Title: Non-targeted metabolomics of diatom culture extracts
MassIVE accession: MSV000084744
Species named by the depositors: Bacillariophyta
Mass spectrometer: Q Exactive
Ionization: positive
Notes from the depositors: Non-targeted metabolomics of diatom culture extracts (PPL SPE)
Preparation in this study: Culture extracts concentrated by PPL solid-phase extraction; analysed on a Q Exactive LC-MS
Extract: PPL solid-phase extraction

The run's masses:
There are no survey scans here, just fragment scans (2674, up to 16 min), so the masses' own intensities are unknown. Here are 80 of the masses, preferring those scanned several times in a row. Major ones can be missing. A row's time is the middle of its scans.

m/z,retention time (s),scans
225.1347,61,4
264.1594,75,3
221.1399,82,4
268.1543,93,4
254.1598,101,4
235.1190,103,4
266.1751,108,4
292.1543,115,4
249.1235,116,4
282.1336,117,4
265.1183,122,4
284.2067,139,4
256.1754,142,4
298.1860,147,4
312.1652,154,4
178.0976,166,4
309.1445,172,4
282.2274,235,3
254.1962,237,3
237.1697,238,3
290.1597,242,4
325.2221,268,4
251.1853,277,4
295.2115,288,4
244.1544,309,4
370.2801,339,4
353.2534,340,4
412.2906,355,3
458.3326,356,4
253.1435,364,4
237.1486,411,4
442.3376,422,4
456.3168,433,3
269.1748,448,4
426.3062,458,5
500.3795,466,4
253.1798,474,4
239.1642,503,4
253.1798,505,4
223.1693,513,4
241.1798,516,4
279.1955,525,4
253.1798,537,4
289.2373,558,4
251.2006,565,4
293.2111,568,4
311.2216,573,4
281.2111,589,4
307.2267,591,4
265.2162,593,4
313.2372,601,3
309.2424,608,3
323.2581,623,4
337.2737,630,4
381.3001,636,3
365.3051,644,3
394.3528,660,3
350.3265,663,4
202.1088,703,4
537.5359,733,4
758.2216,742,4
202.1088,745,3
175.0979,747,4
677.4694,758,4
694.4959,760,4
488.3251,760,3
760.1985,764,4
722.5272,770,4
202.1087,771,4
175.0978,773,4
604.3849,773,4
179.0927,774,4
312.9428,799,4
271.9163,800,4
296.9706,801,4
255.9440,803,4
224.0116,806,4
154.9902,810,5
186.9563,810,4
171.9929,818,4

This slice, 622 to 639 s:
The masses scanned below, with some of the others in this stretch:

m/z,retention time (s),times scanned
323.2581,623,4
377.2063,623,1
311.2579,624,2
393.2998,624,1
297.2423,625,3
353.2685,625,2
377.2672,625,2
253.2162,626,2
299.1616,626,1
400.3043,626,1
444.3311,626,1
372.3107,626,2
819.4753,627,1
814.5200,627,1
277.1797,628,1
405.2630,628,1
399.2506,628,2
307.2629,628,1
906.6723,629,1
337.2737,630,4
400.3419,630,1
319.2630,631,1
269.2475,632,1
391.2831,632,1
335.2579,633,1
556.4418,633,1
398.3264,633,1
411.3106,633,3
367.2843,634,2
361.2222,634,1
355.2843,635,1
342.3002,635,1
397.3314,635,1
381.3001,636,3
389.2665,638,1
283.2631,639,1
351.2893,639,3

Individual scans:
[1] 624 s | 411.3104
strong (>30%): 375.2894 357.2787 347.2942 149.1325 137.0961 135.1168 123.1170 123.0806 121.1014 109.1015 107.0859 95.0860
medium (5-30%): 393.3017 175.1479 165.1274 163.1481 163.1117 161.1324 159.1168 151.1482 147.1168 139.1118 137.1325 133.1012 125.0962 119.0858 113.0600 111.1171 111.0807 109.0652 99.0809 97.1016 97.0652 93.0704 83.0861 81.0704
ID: Likely formula C24H42O5 ([M+H]+, ion C24H43O5+).
Fragment ions:
81.0704: C6H9+
83.0861: C6H11+
93.0704: C7H9+
95.0860: C7H11+
97.0652: C6H9O+
97.1016: C7H13+
99.0809: C6H11O+
107.0859: C8H11+
109.0652: C7H9O+
109.1015: C8H13+
111.0807: C7H11O+
111.1171: C8H15+
113.0600: C6H9O2+
119.0858: C9H11+
123.1170: C9H15+
125.0962: C8H13O+
133.1012: C10H13+
135.1168: C10H15+
137.0961: C9H13O+
137.1325: C10H17+
139.1118: C9H15O+
147.1168: C11H15+
149.1325: C11H17+
151.1482: C11H19+
159.1168: C12H15+
161.1324: C12H17+
163.1117: C11H15O+
163.1481: C12H19+
165.1274: C11H17O+
175.1479: C13H19+
375.2894: C24H39O3+
393.3017: C24H41O4+

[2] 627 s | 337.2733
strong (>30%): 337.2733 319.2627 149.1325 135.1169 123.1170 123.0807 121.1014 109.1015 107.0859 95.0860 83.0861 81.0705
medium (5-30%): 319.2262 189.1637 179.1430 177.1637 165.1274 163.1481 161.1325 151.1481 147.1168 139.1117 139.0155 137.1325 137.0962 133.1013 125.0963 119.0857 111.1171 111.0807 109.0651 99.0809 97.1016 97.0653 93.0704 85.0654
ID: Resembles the [M+H-H2O]+ spectrum of MG 16:1 (m/z 311.2581); the precursor differs by +C2H2. That gives C21H37O3+. Probably C2H2 more (two carbons and a double bond); the site is not known. The formula is firmer than the structure.
Fragment ions:
81.0705: C6H9+
83.0861: C6H11+
85.0654: C5H9O+
93.0704: C7H9+
95.0860: C7H11+
97.0653: C6H9O+
97.1016: C7H13+
99.0809: C6H11O+
107.0859: C8H11+
109.0651: C7H9O+
109.1015: C8H13+
111.0807: C7H11O+
111.1171: C8H15+
119.0857: C9H11+
123.1170: C9H15+
125.0963: C8H13O+
133.1013: C10H13+
135.1169: C10H15+
137.0962: C9H13O+
137.1325: C10H17+
139.1117: C9H15O+
147.1168: C11H15+
149.1325: C11H17+
151.1481: C11H19+
161.1325: C12H17+
163.1481: C12H19+
165.1274: C11H17O+
177.1637: C13H21+
179.1430: C12H19O+
189.1637: C14H21+
337.2733: C21H37O3+ precursor

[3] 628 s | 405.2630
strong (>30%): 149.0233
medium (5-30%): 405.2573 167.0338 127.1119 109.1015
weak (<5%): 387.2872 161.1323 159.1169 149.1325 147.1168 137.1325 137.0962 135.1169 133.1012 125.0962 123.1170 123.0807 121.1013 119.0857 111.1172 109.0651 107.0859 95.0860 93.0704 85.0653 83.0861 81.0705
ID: Likely formula C24H36O5 ([M+H]+, ion C24H37O5+).
Fragment ions:
109.1015: C8H13+
127.1119: C8H15O+
149.0233: C8H5O3+
167.0338: C8H7O4+
Candidates for C24H36O5 [M+H]+, with the chance of each:
2-O-octanoyl 1-O-octyl benzene-1,2-dicarboxylate, CCCCCCCCOC(=O)c1ccccc1C(=O)OC(=O)CCCCCCC: 0.07
CCCCC(CC)COC(=O)c1ccccc1C(=O)OCC(CC)CCC(C)=O (in silico): 0.05
CCCCCCCCOC(=O)c1ccccc1C(=O)OCCCCCCCC=O (in silico): 0.03
other: 0.85

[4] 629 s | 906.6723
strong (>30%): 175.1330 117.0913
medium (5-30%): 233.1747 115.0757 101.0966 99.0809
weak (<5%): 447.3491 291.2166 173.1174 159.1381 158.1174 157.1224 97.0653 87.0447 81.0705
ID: [M+NH4]+ of C45H92O16, probably CC(O)COC(C)COC(C)COC(C)COC(C)COC(C)COC(C)COC(C)COC(C)COC(C)COC(C)COC(C)COC(C)COC(C)COC(C)CO. Class: Organooxygen compounds.
Fragment ions:
87.0447: C4H7O2+
99.0809: C6H11O+
101.0966: C6H13O+
115.0757: C6H11O2+
117.0913: C6H13O2+
175.1330: C9H19O3+
233.1747: C12H25O4+
Candidates for C45H92O16 [M+NH4]+, with the chance of each:
CC(O)COC(C)COC(C)COC(C)COC(C)COC(C)COC(C)COC(C)COC(C)COC(C)COC(C)COC(C)COC(C)COC(C)COC(C)CO: 0.77
other: 0.23

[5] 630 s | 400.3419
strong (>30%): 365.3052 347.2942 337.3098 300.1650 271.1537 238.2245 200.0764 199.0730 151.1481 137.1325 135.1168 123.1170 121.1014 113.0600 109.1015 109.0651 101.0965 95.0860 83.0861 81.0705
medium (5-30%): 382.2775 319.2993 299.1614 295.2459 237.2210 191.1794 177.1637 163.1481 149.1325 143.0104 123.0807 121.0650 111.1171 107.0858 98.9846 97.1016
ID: Likely formula C23H42O4 ([M+NH4]+, ion C23H46NO4+).
Fragment ions:
81.0705: C6H9+
83.0861: C6H11+
95.0860: C7H11+
97.1016: C7H13+
101.0965: C6H13O+
107.0858: C8H11+
109.0651: C7H9O+
109.1015: C8H13+
111.1171: C8H15+
113.0600: C6H9O2+
121.0650: C8H9O+
123.1170: C9H15+
135.1168: C10H15+
137.1325: C10H17+
149.1325: C11H17+
151.1481: C11H19+
163.1481: C12H19+
177.1637: C13H21+
191.1794: C14H23+
365.3052: C23H41O3+

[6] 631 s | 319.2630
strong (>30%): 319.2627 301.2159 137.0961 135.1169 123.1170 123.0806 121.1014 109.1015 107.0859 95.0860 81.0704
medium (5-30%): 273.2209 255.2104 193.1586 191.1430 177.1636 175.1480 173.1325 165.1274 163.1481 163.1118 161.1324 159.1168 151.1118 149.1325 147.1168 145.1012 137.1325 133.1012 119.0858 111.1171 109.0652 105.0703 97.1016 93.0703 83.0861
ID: Composition C21H35O2+; not identified further.
Fragment ions:
81.0704: C6H9+
83.0861: C6H11+
93.0703: C7H9+
95.0860: C7H11+
97.1016: C7H13+
105.0703: C8H9+
107.0859: C8H11+
109.0652: C7H9O+
109.1015: C8H13+
111.1171: C8H15+
119.0858: C9H11+
123.1170: C9H15+
133.1012: C10H13+
135.1169: C10H15+
137.0961: C9H13O+
137.1325: C10H17+
145.1012: C11H13+
147.1168: C11H15+
149.1325: C11H17+
151.1118: C10H15O+
159.1168: C12H15+
161.1324: C12H17+
163.1118: C11H15O+
163.1481: C12H19+
165.1274: C11H17O+
173.1325: C13H17+
175.1480: C13H19+
177.1636: C13H21+
191.1430: C13H19O+
193.1586: C13H21O+
319.2627: C21H35O2+ precursor

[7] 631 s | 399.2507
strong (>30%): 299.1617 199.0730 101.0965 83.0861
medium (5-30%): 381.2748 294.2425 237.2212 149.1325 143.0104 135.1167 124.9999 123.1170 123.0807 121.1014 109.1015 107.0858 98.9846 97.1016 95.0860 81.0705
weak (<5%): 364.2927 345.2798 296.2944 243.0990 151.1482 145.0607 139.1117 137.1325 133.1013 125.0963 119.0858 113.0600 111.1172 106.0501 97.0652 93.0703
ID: [M+H]+ of C18H39O7P, probably Tri(butoxyethyl)phosphate, CCCCOCCOP(=O)(OCCOCCCC)OCCOCCCC. Class: Organic phosphoric acids and derivatives.
Fragment ions:
81.0705: C6H9+
83.0861: C6H11+
95.0860: C7H11+
97.1016: C7H13+
98.9846: H4O4P+
101.0965: C6H13O+ (piece *CCOCCCC)
107.0858: C8H11+
109.1015: C8H13+
123.1170: C9H15+
124.9999: C2H6O4P+
135.1167: C10H15+
137.1325: C10H17+
143.0104: C2H8O5P+
149.1325: C11H17+
199.0730: C6H16O5P+
237.2212: C16H29O+
Candidates for C18H39O7P [M+H]+, with the chance of each:
Tri(butoxyethyl)phosphate, CCCCOCCOP(=O)(OCCOCCCC)OCCOCCCC: 0.87
other: 0.13

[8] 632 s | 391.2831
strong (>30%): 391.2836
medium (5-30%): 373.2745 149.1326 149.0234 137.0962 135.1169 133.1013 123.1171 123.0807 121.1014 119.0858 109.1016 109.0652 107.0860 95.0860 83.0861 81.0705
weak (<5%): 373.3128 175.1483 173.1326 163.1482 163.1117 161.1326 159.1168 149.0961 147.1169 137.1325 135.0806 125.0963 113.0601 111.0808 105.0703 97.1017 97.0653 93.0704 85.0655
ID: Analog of 6-Oxocativic acid (CC1=CC(=O)C2C(C)(C)CCCC2(C)C1CCC(C)CC(=O)O); mass difference +70.0419, +C4H6O. Likely C24H38O4, observed as [M+H]+. The formula is firmer than the structure.
Fragment ions:
81.0705: C6H9+
83.0861: C6H11+
93.0704: C7H9+
95.0860: C7H11+
97.0653: C6H9O+
105.0703: C8H9+
107.0860: C8H11+
109.0652: C7H9O+
109.1016: C8H13+
119.0858: C9H11+
123.1171: C9H15+
133.1013: C10H13+
135.0806: C9H11O+
135.1169: C10H15+
137.0962: C9H13O+
147.1169: C11H15+
149.0961: C10H13O+
149.1326: C11H17+
159.1168: C12H15+
161.1326: C12H17+
163.1117: C11H15O+
173.1326: C13H17+
175.1483: C13H19+
373.2745: C24H37O3+
391.2836: C24H39O4+ precursor

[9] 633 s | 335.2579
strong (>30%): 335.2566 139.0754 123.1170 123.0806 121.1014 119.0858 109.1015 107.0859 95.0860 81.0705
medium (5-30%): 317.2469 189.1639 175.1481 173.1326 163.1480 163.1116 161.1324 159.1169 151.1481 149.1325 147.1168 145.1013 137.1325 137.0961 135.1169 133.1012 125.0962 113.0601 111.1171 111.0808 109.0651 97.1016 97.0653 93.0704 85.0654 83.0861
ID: Composition C21H35O3+; not identified further.
Fragment ions:
81.0705: C6H9+
83.0861: C6H11+
85.0654: C5H9O+
93.0704: C7H9+
95.0860: C7H11+
97.0653: C6H9O+
97.1016: C7H13+
107.0859: C8H11+
109.0651: C7H9O+
109.1015: C8H13+
111.0808: C7H11O+
111.1171: C8H15+
113.0601: C6H9O2+
119.0858: C9H11+
123.1170: C9H15+
125.0962: C8H13O+
133.1012: C10H13+
135.1169: C10H15+
137.0961: C9H13O+
137.1325: C10H17+
139.0754: C8H11O2+
145.1013: C11H13+
147.1168: C11H15+
149.1325: C11H17+
151.1481: C11H19+
159.1169: C12H15+
161.1324: C12H17+
163.1116: C11H15O+
163.1480: C12H19+
173.1326: C13H17+
175.1481: C13H19+
189.1639: C14H21+
335.2566: C21H35O3+ precursor

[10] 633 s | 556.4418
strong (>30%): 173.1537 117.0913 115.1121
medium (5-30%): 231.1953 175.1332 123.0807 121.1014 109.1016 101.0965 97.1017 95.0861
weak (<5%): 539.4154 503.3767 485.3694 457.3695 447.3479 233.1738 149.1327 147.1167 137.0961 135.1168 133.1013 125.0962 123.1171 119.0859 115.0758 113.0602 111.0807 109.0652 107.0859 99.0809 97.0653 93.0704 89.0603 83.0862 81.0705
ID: Likely formula C28H58O9 ([M+NH4]+, ion C28H62NO9+).
Fragment ions:
95.0861: C7H11+
97.1017: C7H13+
101.0965: C6H13O+
107.0859: C8H11+
109.0652: C7H9O+
109.1016: C8H13+
115.0758: C6H11O2+
115.1121: C7H15O+
117.0913: C6H13O2+
123.1171: C9H15+
173.1537: C10H21O2+
175.1332: C9H19O3+
231.1953: C13H27O3+
Candidates for C28H58O9 [M+NH4]+, with the chance of each:
CCCCOCC(C)OCC(C)OCC(C)OCC(C)OCC(C)OCC(C)OCC(C)OCC(C)O: 0.26
CCCCOC(C)COC(C)COC(C)COC(C)COC(C)COC(C)COC(C)COC(C)CO: 0.06
other: 0.68

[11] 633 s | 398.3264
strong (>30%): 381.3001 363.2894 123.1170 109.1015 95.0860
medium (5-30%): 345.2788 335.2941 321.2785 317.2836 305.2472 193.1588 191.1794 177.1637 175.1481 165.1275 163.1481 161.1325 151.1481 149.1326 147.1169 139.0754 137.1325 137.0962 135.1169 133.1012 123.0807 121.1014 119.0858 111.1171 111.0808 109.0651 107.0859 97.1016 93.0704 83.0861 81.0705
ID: Likely formula C23H40O4 ([M+NH4]+, ion C23H44NO4+).
Fragment ions:
81.0705: C6H9+
83.0861: C6H11+
93.0704: C7H9+
95.0860: C7H11+
97.1016: C7H13+
107.0859: C8H11+
109.0651: C7H9O+
109.1015: C8H13+
111.0808: C7H11O+
111.1171: C8H15+
119.0858: C9H11+
123.1170: C9H15+
133.1012: C10H13+
135.1169: C10H15+
137.0962: C9H13O+
137.1325: C10H17+
139.0754: C8H11O2+
147.1169: C11H15+
149.1326: C11H17+
151.1481: C11H19+
161.1325: C12H17+
163.1481: C12H19+
165.1275: C11H17O+
175.1481: C13H19+
177.1637: C13H21+
191.1794: C14H23+
193.1588: C13H21O+
345.2788: C23H37O2+
363.2894: C23H39O3+
381.3001: C23H41O4+

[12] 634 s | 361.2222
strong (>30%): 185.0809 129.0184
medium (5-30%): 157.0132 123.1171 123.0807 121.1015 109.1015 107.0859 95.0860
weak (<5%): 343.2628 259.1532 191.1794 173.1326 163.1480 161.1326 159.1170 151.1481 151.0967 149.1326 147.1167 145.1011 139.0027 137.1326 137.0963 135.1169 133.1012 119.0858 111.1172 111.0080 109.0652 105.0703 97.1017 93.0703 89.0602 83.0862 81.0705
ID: [M+H]+ of C18H32O7; probably Tributyl citrate, CCCCOC(=O)CC(O)(CC(=O)OCCCC)C(=O)OCCCC or a near isomer.
Fragment ions:
81.0705: C6H9+
95.0860: C7H11+
107.0859: C8H11+
109.1015: C8H13+
123.1171: C9H15+
129.0184: C5H5O4+
135.1169: C10H15+
149.1326: C11H17+
157.0132: C6H5O5+
185.0809: C9H13O4+
Candidates for C18H32O7 [M+H]+, with the chance of each:
Tributyl citrate, CCCCOC(=O)CC(O)(CC(=O)OCCCC)C(=O)OCCCC: 0.44
tris(2-methylpropyl) 2-hydroxypropane-1,2,3-tricarboxylate, CC(C)COC(=O)CC(O)(CC(=O)OCC(C)C)C(=O)OCC(C)C: 0.11
5-hexoxy-3-hexoxycarbonyl-3-hydroxy-5-oxopentanoic acid, CCCCCCOC(=O)CC(O)(CC(=O)O)C(=O)OCCCCCC: 0.07
CCCCCCOC(=O)CC(O)(CC(=O)OCCCCCC)C(=O)O: 0.06
tributyl 1-hydroxypropane-1,2,3-tricarboxylate, CCCCOC(=O)CC(C(=O)OCCCC)C(O)C(=O)OCCCC: 0.05
other: 0.27

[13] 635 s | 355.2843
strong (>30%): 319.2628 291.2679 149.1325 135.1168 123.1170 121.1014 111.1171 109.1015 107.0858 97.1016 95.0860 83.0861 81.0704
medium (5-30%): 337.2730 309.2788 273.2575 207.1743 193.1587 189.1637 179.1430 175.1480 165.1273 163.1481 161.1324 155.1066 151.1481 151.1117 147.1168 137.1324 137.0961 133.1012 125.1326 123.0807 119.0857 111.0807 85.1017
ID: Composition C21H39O4+; not identified further.
Fragment ions:
81.0704: C6H9+
83.0861: C6H11+
85.1017: C6H13+
95.0860: C7H11+
97.1016: C7H13+
107.0858: C8H11+
109.1015: C8H13+
111.0807: C7H11O+
111.1171: C8H15+
119.0857: C9H11+
123.1170: C9H15+
125.1326: C9H17+
133.1012: C10H13+
135.1168: C10H15+
137.0961: C9H13O+
137.1324: C10H17+
147.1168: C11H15+
149.1325: C11H17+
151.1117: C10H15O+
151.1481: C11H19+
155.1066: C9H15O2+
161.1324: C12H17+
163.1481: C12H19+
165.1273: C11H17O+
175.1480: C13H19+
179.1430: C12H19O+
189.1637: C14H21+
193.1587: C13H21O+
207.1743: C14H23O+
309.2788: C20H37O2+

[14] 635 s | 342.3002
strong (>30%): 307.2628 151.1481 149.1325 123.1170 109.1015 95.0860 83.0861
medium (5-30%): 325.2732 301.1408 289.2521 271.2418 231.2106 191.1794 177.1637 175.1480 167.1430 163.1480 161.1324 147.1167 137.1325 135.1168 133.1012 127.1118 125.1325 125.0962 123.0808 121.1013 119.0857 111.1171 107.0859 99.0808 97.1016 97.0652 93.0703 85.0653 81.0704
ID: Likely formula C20H36O3 ([M+NH4]+, ion C20H40NO3+).
Fragment ions:
81.0704: C6H9+
83.0861: C6H11+
85.0653: C5H9O+
93.0703: C7H9+
95.0860: C7H11+
97.0652: C6H9O+
97.1016: C7H13+
99.0808: C6H11O+
107.0859: C8H11+
109.1015: C8H13+
111.1171: C8H15+
119.0857: C9H11+
123.1170: C9H15+
125.0962: C8H13O+
125.1325: C9H17+
127.1118: C8H15O+
133.1012: C10H13+
135.1168: C10H15+
137.1325: C10H17+
147.1167: C11H15+
149.1325: C11H17+
151.1481: C11H19+
161.1324: C12H17+
163.1480: C12H19+
167.1430: C11H19O+
175.1480: C13H19+
177.1637: C13H21+
231.2106: C17H27+

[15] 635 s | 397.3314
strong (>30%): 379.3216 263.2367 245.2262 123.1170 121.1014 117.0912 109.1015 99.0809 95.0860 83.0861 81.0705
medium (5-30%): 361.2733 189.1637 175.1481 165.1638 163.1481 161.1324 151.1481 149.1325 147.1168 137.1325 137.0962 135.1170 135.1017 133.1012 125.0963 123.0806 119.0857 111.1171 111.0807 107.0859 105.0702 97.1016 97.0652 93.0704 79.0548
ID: Probably MG 21:2, C24H44O4, as [M+H]+.
Fragment ions:
79.0548: C6H7+
81.0705: C6H9+
83.0861: C6H11+
93.0704: C7H9+
95.0860: C7H11+
97.0652: C6H9O+
97.1016: C7H13+
99.0809: C6H11O+
105.0702: C8H9+
107.0859: C8H11+
109.1015: C8H13+
111.0807: C7H11O+
111.1171: C8H15+
117.0912: C6H13O2+
119.0857: C9H11+
123.1170: C9H15+
125.0963: C8H13O+
133.1012: C10H13+
135.1017: C6H15O3+
135.1170: C10H15+
137.0962: C9H13O+
137.1325: C10H17+
147.1168: C11H15+
149.1325: C11H17+
151.1481: C11H19+
161.1324: C12H17+
163.1481: C12H19+
165.1638: C12H21+
175.1481: C13H19+
189.1637: C14H21+
379.3216: C24H43O3+

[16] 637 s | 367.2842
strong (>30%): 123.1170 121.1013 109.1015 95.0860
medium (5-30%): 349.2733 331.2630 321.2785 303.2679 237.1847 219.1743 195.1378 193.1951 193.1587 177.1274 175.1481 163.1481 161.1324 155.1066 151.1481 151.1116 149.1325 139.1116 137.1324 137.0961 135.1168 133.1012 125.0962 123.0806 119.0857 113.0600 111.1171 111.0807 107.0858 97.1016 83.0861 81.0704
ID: Composition C22H39O4+; not identified further.
Fragment ions:
81.0704: C6H9+
83.0861: C6H11+
95.0860: C7H11+
97.1016: C7H13+
107.0858: C8H11+
109.1015: C8H13+
111.0807: C7H11O+
111.1171: C8H15+
113.0600: C6H9O2+
119.0857: C9H11+
123.1170: C9H15+
125.0962: C8H13O+
133.1012: C10H13+
135.1168: C10H15+
137.0961: C9H13O+
137.1324: C10H17+
139.1116: C9H15O+
149.1325: C11H17+
151.1116: C10H15O+
151.1481: C11H19+
155.1066: C9H15O2+
161.1324: C12H17+
163.1481: C12H19+
175.1481: C13H19+
177.1274: C12H17O+
193.1587: C13H21O+
193.1951: C14H25+
195.1378: C12H19O2+
219.1743: C15H23O+
237.1847: C15H25O2+

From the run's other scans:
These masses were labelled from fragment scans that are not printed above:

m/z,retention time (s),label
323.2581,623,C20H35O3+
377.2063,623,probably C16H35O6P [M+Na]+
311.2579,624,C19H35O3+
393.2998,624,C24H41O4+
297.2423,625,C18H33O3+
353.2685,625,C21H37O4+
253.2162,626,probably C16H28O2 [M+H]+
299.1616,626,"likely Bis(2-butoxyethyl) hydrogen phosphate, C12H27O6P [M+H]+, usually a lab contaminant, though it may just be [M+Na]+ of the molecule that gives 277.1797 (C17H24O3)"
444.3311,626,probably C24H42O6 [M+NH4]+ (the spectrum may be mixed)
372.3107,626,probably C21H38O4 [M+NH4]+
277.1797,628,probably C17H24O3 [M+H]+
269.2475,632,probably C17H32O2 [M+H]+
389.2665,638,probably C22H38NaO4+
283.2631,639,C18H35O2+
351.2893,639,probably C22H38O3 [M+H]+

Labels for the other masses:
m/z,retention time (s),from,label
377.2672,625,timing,probably [M+Na]+ of the molecule that gives 372.3107 (C21H38O4)
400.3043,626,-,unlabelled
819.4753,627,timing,"probably [2M+Na]+ of the molecule that gives 399.2506 (likely Tri(butoxyethyl)phosphate), usually a lab contaminant"
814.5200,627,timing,"probably [2M+NH4]+ of the molecule that gives 399.2506 (likely Tri(butoxyethyl)phosphate), usually a lab contaminant"
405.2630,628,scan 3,probably C24H36O5 [M+H]+
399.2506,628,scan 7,"likely Tri(butoxyethyl)phosphate, C18H39O7P [M+H]+, usually a lab contaminant"
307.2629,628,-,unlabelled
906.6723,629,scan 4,"likely CC(O)COC(C)COC(C)COC(C)COC(C)COC(C)COC(C)COC(C)COC(C)COC(C)COC(C)COC(C)COC(C)COC(C)COC(C)CO, C45H92O16 [M+NH4]+, usually a lab contaminant"
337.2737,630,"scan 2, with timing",probably [M+H-H2O]+ of the molecule that gives 372.3107 (C21H38O4)
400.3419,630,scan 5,probably C23H42O4 [M+NH4]+
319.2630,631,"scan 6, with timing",probably [M+H-2H2O]+ of the molecule that gives 372.3107 (C21H38O4)
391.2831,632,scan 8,probably C24H38O4 [M+H]+
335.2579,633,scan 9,C21H35O3+
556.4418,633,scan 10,"probably C28H58O9 [M+NH4]+, in a PEG-type series, so probably a contaminant"
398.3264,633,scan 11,probably C23H40O4 [M+NH4]+
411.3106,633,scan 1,probably C24H42O5 [M+H]+
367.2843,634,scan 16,C22H39O4+
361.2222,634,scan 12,"likely Tributyl citrate or an isomer, C18H32O7 [M+H]+, usually a lab contaminant"
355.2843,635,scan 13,C21H39O4+
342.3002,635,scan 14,probably C20H36O3 [M+NH4]+
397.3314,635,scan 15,"likely MG 21:2, C24H44O4 [M+H]+"
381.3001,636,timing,probably [M+H]+ of the molecule that gives 398.3264 (C23H40O4)

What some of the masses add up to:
- At 626 s, 4 masses probably come from one molecule, C21H38O4: 372.3107 [M+NH4]+, 377.2672 [M+Na]+, 337.2737 [M+H-H2O]+ and 319.2630 [M+H-2H2O]+.
- At 628 s, 3 masses probably come from one molecule, likely Tri(butoxyethyl)phosphate (C18H39O7P), usually a lab contaminant: 399.2506 [M+H]+, 819.4753 [2M+Na]+ and 814.5200 [2M+NH4]+.
- At 633 s, 2 masses probably come from one molecule, C23H40O4: 398.3264 [M+NH4]+ and 381.3001 [M+H]+.